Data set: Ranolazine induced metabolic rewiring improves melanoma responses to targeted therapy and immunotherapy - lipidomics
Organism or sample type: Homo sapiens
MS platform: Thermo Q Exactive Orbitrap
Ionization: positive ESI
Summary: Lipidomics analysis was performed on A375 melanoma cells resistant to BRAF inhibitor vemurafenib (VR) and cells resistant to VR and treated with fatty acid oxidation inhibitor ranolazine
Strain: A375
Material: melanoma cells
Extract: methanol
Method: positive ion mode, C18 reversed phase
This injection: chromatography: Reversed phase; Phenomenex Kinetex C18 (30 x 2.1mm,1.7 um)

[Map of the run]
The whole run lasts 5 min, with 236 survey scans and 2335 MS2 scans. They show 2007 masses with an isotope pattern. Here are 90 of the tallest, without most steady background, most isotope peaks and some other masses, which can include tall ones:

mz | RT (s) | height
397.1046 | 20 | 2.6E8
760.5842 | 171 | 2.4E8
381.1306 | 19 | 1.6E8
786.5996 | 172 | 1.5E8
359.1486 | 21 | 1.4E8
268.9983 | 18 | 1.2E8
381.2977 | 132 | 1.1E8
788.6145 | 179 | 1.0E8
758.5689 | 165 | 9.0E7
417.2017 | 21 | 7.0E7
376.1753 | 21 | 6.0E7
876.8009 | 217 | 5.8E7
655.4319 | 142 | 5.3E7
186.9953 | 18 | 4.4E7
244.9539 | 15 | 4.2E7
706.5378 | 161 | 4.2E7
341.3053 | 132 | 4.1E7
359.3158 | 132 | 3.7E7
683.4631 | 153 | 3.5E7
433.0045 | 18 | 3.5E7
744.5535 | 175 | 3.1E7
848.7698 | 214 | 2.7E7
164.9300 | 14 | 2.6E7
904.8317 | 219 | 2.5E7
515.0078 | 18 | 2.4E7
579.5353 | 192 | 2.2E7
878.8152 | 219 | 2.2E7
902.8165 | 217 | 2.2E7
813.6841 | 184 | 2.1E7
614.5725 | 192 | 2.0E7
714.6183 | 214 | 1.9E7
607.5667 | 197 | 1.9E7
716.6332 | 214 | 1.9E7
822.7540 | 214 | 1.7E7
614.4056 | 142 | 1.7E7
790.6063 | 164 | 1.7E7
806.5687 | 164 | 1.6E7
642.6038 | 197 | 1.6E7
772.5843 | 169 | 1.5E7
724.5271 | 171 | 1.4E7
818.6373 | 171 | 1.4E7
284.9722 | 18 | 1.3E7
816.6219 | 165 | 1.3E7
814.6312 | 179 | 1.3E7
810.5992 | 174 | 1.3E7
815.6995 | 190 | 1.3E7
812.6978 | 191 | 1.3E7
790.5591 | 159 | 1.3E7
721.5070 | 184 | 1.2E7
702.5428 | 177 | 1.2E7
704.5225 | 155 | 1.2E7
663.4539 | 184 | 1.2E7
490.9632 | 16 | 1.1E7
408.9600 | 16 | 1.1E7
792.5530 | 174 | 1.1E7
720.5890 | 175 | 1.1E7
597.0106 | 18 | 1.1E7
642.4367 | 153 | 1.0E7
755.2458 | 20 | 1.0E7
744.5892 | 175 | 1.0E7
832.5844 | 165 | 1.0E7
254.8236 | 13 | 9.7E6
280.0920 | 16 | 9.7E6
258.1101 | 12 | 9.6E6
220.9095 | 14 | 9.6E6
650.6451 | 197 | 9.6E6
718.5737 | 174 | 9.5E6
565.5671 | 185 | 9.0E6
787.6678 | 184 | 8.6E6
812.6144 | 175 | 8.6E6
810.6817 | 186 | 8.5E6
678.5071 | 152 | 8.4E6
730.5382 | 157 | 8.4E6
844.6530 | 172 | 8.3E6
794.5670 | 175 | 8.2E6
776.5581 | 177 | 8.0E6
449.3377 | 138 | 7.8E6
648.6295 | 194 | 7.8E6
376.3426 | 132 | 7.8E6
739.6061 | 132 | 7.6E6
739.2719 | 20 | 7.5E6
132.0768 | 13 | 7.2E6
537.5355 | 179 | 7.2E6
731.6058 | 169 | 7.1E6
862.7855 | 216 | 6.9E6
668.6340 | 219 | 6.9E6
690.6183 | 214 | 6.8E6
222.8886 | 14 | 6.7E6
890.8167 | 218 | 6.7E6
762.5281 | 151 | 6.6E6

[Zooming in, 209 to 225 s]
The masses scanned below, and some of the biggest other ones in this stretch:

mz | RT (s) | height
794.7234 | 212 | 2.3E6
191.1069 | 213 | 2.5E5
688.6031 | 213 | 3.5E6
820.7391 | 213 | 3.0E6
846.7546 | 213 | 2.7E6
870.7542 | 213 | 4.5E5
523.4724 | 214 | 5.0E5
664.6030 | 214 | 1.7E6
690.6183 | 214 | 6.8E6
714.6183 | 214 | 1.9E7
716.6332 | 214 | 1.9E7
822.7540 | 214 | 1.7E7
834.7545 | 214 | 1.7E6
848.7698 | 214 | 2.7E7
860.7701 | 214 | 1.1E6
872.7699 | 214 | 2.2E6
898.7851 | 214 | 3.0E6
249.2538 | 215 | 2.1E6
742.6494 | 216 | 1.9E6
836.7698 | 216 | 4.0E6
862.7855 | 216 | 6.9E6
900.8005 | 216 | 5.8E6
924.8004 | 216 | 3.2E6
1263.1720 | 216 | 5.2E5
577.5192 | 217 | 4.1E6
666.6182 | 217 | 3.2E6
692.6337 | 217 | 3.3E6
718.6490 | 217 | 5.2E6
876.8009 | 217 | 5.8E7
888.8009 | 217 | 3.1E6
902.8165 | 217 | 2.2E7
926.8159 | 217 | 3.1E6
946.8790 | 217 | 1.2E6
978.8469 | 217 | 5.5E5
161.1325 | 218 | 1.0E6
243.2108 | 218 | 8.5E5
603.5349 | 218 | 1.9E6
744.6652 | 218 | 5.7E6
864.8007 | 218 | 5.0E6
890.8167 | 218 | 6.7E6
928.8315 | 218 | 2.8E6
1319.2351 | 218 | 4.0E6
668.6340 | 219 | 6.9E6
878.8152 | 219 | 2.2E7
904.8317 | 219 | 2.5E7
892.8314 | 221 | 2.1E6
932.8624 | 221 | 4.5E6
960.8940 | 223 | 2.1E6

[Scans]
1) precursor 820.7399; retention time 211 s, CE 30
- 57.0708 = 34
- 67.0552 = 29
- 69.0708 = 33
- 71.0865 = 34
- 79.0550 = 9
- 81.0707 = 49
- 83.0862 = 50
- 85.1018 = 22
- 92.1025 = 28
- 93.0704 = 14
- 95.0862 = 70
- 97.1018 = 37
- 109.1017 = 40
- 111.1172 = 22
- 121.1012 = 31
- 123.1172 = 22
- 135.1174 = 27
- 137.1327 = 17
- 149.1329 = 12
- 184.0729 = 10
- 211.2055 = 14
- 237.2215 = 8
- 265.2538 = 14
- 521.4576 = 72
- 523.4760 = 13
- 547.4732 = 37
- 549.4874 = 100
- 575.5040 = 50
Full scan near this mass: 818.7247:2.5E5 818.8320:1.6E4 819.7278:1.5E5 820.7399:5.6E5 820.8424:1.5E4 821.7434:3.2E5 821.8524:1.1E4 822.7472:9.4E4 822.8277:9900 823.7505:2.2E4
[M+NH4]+ of TG 48:2, C51H94O6 (rule-based lipid annotation).
Peak formulas, by exact mass: 57.0708: C4H9+ | 67.0552: C5H7+ | 69.0708: C5H9+ | 71.0865: C5H11+ | 79.0550: C6H7+ | 81.0707: C6H9+ | 83.0862: C6H11+ | 85.1018: C6H13+ | 93.0704: C7H9+ | 95.0862: C7H11+ | 97.1018: C7H13+ | 109.1017: C8H13+ | 111.1172: C8H15+ | 121.1012: C9H13+ | 123.1172: C9H15+ | 135.1174: C10H15+ | 137.1327: C10H17+ | 149.1329: C11H17+ | 265.2538: C18H33O+ | 521.4576: C33H61O4+ | 523.4760: C33H63O4+ | 547.4732: C35H63O4+

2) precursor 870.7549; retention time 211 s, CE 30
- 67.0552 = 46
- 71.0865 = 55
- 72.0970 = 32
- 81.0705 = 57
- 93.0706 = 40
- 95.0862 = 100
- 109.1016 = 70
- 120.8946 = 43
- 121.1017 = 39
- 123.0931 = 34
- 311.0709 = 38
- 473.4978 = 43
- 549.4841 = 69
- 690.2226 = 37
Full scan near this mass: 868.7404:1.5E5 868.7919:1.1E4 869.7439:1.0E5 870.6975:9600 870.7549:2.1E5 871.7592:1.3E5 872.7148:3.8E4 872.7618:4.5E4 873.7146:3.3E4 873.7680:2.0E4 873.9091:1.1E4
The ion is C53H101NNaO6+. This ion alone may not settle the call. Estimated probability 0.98.
Peak formulas, by exact mass: 67.0552: C5H7+ | 71.0865: C5H11+ | 81.0705: C6H9+ | 93.0706: C7H9+ | 95.0862: C7H11+ | 109.1016: C8H13+ | 121.1017: C9H13+

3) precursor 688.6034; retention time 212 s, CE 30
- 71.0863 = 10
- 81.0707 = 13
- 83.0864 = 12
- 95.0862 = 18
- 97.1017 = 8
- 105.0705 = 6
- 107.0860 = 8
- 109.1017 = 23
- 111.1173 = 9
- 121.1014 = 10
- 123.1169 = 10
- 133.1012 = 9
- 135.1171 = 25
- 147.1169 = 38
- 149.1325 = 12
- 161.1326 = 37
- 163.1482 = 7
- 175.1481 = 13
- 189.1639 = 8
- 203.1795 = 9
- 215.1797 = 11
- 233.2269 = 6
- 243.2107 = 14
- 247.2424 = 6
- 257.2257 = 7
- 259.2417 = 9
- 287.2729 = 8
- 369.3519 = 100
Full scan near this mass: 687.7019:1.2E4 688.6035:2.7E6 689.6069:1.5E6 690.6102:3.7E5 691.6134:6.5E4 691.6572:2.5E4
Best ion formula, uncertain: C45H79NNaO2+. This ion alone may not settle the call. Estimated probability 0.89.
Peak formulas, by exact mass: 71.0863: C5H11+ | 81.0707: C6H9+ | 83.0864: C6H11+ | 95.0862: C7H11+ | 97.1017: C7H13+ | 105.0705: C8H9+ | 107.0860: C8H11+ | 109.1017: C8H13+ | 111.1173: C8H15+ | 121.1014: C9H13+ | 123.1169: C9H15+ | 133.1012: C10H13+ | 135.1171: C10H15+ | 147.1169: C11H15+ | 149.1325: C11H17+ | 161.1326: C12H17+ | 163.1482: C12H19+ | 233.2269: C17H29+

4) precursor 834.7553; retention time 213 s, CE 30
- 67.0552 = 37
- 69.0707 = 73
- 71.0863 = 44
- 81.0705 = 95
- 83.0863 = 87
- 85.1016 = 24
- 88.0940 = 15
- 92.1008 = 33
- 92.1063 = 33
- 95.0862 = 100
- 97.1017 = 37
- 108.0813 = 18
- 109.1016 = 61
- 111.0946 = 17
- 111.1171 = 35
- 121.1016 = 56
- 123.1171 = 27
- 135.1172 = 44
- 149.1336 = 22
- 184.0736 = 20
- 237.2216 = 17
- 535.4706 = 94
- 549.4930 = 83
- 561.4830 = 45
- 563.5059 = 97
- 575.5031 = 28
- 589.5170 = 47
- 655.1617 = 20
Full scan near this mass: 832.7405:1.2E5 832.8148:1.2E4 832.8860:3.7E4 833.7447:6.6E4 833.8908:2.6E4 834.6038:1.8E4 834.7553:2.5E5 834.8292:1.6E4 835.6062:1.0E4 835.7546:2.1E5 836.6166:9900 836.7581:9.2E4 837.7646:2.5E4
triacylglycerol; TG 49:2; C52H96O6; [M+NH4]+. Sum composition; the individual chains are not resolved.
Peak formulas, by exact mass: 67.0552: C5H7+ | 69.0707: C5H9+ | 71.0863: C5H11+ | 81.0705: C6H9+ | 83.0863: C6H11+ | 85.1016: C6H13+ | 95.0862: C7H11+ | 97.1017: C7H13+ | 108.0813: C7H10N+ | 109.1016: C8H13+ | 111.1171: C8H15+ | 121.1016: C9H13+ | 123.1171: C9H15+ | 135.1172: C10H15+ | 149.1336: C11H17+ | 549.4930: C35H65O4+ | 563.5059: C36H67O4+

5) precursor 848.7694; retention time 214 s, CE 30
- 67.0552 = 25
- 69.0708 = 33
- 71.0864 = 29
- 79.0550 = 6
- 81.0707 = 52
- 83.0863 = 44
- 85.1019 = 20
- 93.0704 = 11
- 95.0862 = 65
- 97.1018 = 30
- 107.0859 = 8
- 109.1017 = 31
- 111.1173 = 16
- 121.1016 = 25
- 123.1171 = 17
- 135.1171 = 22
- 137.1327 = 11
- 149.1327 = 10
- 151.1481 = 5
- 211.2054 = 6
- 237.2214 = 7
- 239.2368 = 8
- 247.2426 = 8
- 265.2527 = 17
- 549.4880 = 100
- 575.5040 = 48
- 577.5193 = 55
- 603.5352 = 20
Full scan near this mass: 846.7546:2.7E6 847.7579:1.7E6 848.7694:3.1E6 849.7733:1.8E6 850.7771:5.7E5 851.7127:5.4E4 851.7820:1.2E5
Level 3: TG 50:2 | C53H98O6 | [M+NH4]+. Only the total of carbons and double bonds is known.
Peak formulas, by exact mass: 67.0552: C5H7+ | 69.0708: C5H9+ | 71.0864: C5H11+ | 79.0550: C6H7+ | 81.0707: C6H9+ | 83.0863: C6H11+ | 85.1019: C6H13+ | 93.0704: C7H9+ | 95.0862: C7H11+ | 97.1018: C7H13+ | 107.0859: C8H11+ | 109.1017: C8H13+ | 111.1173: C8H15+ | 121.1016: C9H13+ | 123.1171: C9H15+ | 135.1171: C10H15+ | 137.1327: C10H17+ | 149.1327: C11H17+ | 151.1481: C11H19+ | 247.2426: C18H31+

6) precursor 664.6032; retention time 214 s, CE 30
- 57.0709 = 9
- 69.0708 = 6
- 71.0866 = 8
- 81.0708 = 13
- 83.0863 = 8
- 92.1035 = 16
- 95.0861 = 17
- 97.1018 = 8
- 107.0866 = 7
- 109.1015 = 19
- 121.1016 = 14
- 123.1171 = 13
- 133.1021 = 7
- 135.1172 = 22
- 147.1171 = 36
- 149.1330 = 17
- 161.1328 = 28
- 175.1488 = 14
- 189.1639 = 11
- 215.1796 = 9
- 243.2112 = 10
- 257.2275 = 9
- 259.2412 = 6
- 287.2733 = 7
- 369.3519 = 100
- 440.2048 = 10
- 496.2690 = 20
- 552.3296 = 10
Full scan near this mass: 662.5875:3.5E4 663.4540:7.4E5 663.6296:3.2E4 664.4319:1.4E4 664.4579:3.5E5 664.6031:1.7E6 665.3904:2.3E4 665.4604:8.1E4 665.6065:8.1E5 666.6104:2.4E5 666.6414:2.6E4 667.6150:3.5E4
Level 3: CE 18:3 | C45H74O2 | [M+NH4]+.
Peak formulas, by exact mass: 57.0709: C4H9+ | 69.0708: C5H9+ | 71.0866: C5H11+ | 81.0708: C6H9+ | 83.0863: C6H11+ | 95.0861: C7H11+ | 97.1018: C7H13+ | 107.0866: C8H11+ | 109.1015: C8H13+ | 121.1016: C9H13+ | 123.1171: C9H15+ | 133.1021: C10H13+ | 135.1172: C10H15+ | 147.1171: C11H15+ | 149.1330: C11H17+ | 161.1328: C12H17+ | 175.1488: C13H19+ | 243.2112: C18H27+ | 257.2275: C19H29+

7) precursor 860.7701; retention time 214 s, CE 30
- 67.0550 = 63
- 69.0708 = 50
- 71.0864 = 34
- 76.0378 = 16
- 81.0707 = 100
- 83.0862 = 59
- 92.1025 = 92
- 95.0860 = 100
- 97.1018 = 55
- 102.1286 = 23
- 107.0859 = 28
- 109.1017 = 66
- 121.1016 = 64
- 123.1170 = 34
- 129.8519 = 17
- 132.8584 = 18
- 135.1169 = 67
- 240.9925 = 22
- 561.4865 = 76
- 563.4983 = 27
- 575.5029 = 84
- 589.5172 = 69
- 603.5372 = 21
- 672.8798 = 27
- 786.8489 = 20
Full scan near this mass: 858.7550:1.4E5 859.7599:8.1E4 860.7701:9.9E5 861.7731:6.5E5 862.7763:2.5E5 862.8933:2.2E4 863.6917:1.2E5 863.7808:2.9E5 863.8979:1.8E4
The ion is C54H102NO6+. Estimated probability 0.96. Likely class: Glycerolipids.
Peak formulas, by exact mass: 67.0550: C5H7+ | 69.0708: C5H9+ | 71.0864: C5H11+ | 81.0707: C6H9+ | 83.0862: C6H11+ | 95.0860: C7H11+ | 97.1018: C7H13+ | 107.0859: C8H11+ | 109.1017: C8H13+ | 121.1016: C9H13+ | 123.1170: C9H15+ | 135.1169: C10H15+ | 603.5372: C39H71O4+

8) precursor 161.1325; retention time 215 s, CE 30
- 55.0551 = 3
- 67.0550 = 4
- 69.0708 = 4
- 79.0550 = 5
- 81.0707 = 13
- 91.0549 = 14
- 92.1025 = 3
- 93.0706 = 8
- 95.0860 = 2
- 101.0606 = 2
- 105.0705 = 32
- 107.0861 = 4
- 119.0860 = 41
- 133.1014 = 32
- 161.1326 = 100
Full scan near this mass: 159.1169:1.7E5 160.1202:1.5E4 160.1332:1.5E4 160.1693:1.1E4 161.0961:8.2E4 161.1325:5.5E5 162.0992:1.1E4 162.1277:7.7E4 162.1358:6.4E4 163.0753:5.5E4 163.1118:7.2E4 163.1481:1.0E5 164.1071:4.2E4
The ion is C12H17+. May be an in-source fragment. Estimated probability 0.99.
Peak formulas, by exact mass: 55.0551: C4H7+ | 67.0550: C5H7+ (loss of C7H10) | 69.0708: C5H9+ (loss of C7H8) | 79.0550: C6H7+ (loss of C6H10) | 81.0707: C6H9+ (loss of C6H8) | 91.0549: C7H7+ (loss of C5H10) | 93.0706: C7H9+ (loss of C5H8) | 95.0860: C7H11+ (loss of C5H6) | 105.0705: C8H9+ (loss of C4H8) | 107.0861: C8H11+ (loss of C4H6) | 119.0860: C9H11+ (loss of C3H6) | 133.1014: C10H13+ (loss of C2H4) | 161.1326: precursor

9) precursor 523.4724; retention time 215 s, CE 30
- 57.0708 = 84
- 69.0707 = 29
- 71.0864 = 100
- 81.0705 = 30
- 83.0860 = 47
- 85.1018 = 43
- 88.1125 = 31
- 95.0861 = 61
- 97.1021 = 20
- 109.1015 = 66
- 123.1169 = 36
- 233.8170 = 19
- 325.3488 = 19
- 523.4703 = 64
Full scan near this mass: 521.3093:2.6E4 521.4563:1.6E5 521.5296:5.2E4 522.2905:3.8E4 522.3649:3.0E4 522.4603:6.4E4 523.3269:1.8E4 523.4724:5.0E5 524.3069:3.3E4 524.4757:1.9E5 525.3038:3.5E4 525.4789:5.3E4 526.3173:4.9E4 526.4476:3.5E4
Fragments with one fitting formula: 109.1015 C8H13+, 97.1021 C7H13+, 95.0861 C7H11+, 88.1125 C5H14N+, 85.1018 C6H13+, 83.0860 C6H11+, 81.0705 C6H9+, 71.0864 C5H11+, 69.0707 C5H9+, 57.0708 C4H9+. Formula: undetermined. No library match.

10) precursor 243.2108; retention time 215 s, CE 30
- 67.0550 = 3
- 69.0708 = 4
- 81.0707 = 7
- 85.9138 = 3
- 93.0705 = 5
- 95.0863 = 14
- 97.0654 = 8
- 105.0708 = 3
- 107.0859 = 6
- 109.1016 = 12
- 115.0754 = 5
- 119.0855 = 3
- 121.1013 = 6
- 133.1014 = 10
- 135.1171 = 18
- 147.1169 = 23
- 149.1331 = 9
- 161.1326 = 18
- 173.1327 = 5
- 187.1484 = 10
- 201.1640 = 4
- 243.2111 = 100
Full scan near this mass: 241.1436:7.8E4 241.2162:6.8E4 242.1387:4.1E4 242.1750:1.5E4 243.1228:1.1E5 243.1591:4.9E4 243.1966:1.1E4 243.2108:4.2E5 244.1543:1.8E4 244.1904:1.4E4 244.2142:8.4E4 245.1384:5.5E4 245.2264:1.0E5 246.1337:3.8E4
The ion is C18H27+. Estimated probability 1.00.
Peak formulas, by exact mass: 67.0550: C5H7+ | 69.0708: C5H9+ | 81.0707: C6H9+ | 93.0705: C7H9+ | 95.0863: C7H11+ | 105.0708: C8H9+ | 107.0859: C8H11+ | 109.1016: C8H13+ | 119.0855: C9H11+ | 121.1013: C9H13+ | 133.1014: C10H13+ | 135.1171: C10H15+ | 147.1169: C11H15+ (loss of C7H12) | 149.1331: C11H17+ (loss of C7H10) | 161.1326: C12H17+ (loss of C6H10) | 173.1327: C13H17+ (loss of C5H10) | 187.1484: C14H19+ (loss of C4H8) | 201.1640: C15H21+ (loss of C3H6) | 243.2111: precursor

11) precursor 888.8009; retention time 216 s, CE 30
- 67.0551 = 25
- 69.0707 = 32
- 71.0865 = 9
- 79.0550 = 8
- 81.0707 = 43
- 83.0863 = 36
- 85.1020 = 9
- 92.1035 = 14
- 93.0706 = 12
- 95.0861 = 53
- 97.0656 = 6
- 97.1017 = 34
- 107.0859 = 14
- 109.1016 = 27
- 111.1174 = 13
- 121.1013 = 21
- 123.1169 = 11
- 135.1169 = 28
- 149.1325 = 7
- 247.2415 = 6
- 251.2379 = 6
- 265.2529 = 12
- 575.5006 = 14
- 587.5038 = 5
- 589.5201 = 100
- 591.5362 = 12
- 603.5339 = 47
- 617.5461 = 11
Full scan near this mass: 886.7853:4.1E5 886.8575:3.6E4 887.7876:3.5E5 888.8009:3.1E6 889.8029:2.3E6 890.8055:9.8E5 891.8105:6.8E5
Ion C56H106NO6+, likely [M+NH4]+ of C56H102O6; structure open. Estimated probability 0.99. Likely class: Glycerolipids.
Peak formulas, by exact mass: 67.0551: C5H7+ | 69.0707: C5H9+ | 71.0865: C5H11+ | 79.0550: C6H7+ | 81.0707: C6H9+ | 83.0863: C6H11+ | 85.1020: C6H13+ | 93.0706: C7H9+ | 95.0861: C7H11+ | 97.0656: C6H9O+ | 97.1017: C7H13+ | 107.0859: C8H11+ | 109.1016: C8H13+ | 111.1174: C8H15+ | 121.1013: C9H13+ | 123.1169: C9H15+ | 135.1169: C10H15+ | 149.1325: C11H17+ | 251.2379: C17H31O+ | 589.5201: C38H69O4+ | 591.5362: C38H71O4+

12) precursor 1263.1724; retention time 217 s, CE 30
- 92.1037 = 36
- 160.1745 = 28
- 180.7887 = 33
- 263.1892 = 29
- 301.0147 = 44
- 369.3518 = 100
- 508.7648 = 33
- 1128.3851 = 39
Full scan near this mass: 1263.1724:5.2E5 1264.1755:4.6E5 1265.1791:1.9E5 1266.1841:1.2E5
The ion is C86H152NO4+. This ion alone may not settle the call. Some main peaks are unassigned, so the spectrum may be mixed.

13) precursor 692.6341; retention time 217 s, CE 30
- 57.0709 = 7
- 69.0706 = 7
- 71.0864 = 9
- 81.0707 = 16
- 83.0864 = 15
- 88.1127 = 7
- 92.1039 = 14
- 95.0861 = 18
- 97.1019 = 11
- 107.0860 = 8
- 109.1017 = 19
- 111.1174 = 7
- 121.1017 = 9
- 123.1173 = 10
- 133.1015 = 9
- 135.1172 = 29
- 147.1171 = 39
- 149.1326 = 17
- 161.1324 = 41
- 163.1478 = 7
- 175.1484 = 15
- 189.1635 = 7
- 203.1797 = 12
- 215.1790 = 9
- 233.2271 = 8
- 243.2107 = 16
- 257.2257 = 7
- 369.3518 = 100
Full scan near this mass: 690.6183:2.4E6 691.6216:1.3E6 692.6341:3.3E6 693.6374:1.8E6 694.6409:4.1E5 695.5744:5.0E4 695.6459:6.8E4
cholesteryl ester; CE 20:3; C47H78O2; [M+NH4]+.
Peak formulas, by exact mass: 57.0709: C4H9+ | 69.0706: C5H9+ | 71.0864: C5H11+ | 81.0707: C6H9+ | 83.0864: C6H11+ | 88.1127: C5H14N+ | 95.0861: C7H11+ | 97.1019: C7H13+ | 107.0860: C8H11+ | 109.1017: C8H13+ | 111.1174: C8H15+ | 121.1017: C9H13+ | 123.1173: C9H15+ | 133.1015: C10H13+ | 135.1172: C10H15+ | 147.1171: C11H15+ | 149.1326: C11H17+ | 175.1484: C13H19+ | 203.1797: C15H23+ | 233.2271: C17H29+

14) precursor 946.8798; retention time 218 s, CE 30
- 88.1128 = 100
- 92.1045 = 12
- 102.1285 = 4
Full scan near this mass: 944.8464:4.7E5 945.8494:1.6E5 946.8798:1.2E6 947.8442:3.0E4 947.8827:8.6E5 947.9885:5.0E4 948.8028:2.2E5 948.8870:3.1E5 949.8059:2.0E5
Best ion formula, uncertain: C60H116NO6+. Estimated probability 0.74.

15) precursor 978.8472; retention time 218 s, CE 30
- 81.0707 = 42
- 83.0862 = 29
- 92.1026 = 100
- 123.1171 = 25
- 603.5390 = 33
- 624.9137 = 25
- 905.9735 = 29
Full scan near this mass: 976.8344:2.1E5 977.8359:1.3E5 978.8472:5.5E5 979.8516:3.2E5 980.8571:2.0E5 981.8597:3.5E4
The ion is C61H113NNaO6+. This ion alone may not settle the call. Some main peaks are unassigned, so the spectrum may be mixed.

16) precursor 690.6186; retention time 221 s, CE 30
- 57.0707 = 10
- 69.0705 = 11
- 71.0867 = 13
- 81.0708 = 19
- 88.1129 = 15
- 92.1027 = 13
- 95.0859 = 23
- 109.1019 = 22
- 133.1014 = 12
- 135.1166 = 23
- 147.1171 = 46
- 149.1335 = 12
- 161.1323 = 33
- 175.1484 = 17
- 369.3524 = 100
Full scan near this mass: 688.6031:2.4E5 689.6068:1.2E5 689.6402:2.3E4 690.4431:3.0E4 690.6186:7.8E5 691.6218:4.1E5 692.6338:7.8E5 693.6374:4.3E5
Probably CE 20:4, C47H76O2, as [M+NH4]+. Estimated probability 0.74.
Peak formulas, by exact mass: 57.0707: C4H9+ | 69.0705: C5H9+ | 71.0867: C5H11+ | 81.0708: C6H9+ | 95.0859: C7H11+ | 109.1019: C8H13+ | 133.1014: C10H13+ | 147.1171: C11H15+ | 149.1335: C11H17+ | 175.1484: C13H19+ | 369.3524: C27H45+

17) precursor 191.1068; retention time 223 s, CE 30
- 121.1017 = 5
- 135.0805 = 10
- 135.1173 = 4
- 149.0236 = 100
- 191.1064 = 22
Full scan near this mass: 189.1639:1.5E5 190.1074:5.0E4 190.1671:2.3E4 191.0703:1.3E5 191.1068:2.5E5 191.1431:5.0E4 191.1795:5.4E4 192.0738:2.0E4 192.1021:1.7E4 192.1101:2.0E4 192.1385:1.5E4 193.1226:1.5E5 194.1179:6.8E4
The ion is C12H15O2+. This ion alone may not settle the call. Some main peaks are unassigned, so the spectrum may be mixed.

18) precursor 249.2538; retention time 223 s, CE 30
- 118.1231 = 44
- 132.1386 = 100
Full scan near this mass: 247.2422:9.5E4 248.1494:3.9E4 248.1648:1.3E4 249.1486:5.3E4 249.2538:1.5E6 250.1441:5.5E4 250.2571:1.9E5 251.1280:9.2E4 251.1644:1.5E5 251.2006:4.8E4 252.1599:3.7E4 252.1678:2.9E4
Fragments with one fitting formula: 132.1386 C7H18NO+, 118.1231 C6H16NO+. Formula: undetermined. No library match.

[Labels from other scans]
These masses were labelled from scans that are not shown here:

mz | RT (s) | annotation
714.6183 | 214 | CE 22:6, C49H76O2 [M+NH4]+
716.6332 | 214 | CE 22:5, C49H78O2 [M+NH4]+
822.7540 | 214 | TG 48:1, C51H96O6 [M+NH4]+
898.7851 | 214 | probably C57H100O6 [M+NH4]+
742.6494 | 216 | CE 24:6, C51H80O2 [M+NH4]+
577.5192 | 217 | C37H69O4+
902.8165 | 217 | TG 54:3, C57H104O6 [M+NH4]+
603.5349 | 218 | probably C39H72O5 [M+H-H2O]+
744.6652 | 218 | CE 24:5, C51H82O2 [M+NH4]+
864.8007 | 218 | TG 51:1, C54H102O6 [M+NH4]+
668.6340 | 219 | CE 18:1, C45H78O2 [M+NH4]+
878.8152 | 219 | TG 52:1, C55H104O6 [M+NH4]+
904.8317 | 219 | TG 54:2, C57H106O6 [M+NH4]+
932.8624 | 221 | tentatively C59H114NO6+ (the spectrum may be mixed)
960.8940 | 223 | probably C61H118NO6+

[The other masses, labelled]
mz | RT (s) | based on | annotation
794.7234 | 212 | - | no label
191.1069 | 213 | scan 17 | probably C12H15O2+ (the spectrum may be mixed)
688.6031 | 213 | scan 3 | tentatively C45H79NNaO2+
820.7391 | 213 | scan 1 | TG 48:2, C51H94O6 [M+NH4]+
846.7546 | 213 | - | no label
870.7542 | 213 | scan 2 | probably C53H101NNaO6+
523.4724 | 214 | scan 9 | no label
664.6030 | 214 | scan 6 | CE 18:3, C45H74O2 [M+NH4]+
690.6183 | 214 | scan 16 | likely CE 20:4, C47H76O2 [M+NH4]+
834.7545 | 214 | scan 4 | TG 49:2, C52H96O6 [M+NH4]+
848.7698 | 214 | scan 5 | TG 50:2, C53H98O6 [M+NH4]+
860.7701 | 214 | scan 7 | C54H102NO6+
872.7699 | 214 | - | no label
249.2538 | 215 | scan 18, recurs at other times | no label (perhaps background, or a peak's tail)
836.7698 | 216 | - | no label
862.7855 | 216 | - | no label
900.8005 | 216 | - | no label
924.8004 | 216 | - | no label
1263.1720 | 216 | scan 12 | probably C86H152NO4+ (the spectrum may be mixed)
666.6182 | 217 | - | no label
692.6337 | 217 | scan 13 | CE 20:3, C47H78O2 [M+NH4]+
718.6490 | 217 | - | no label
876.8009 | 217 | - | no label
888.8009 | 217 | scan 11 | probably C56H102O6 [M+NH4]+
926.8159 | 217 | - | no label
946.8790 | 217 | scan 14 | tentatively C60H116NO6+
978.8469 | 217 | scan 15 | probably C61H113NNaO6+ (the spectrum may be mixed)
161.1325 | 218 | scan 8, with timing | C12H17+, probably an in-source fragment of the molecule that gives 243.2108 (C18H27+)
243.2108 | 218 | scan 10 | C18H27+
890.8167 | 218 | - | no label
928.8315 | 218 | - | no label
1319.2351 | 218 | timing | probably [2M+NH4]+ of the molecule that gives 668.6340 (CE 18:1)
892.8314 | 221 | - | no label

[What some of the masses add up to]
- At 219 s, 2 masses probably come from one molecule, CE 18:1 (C45H78O2): 668.6340 [M+NH4]+ and 1319.2351 [2M+NH4]+.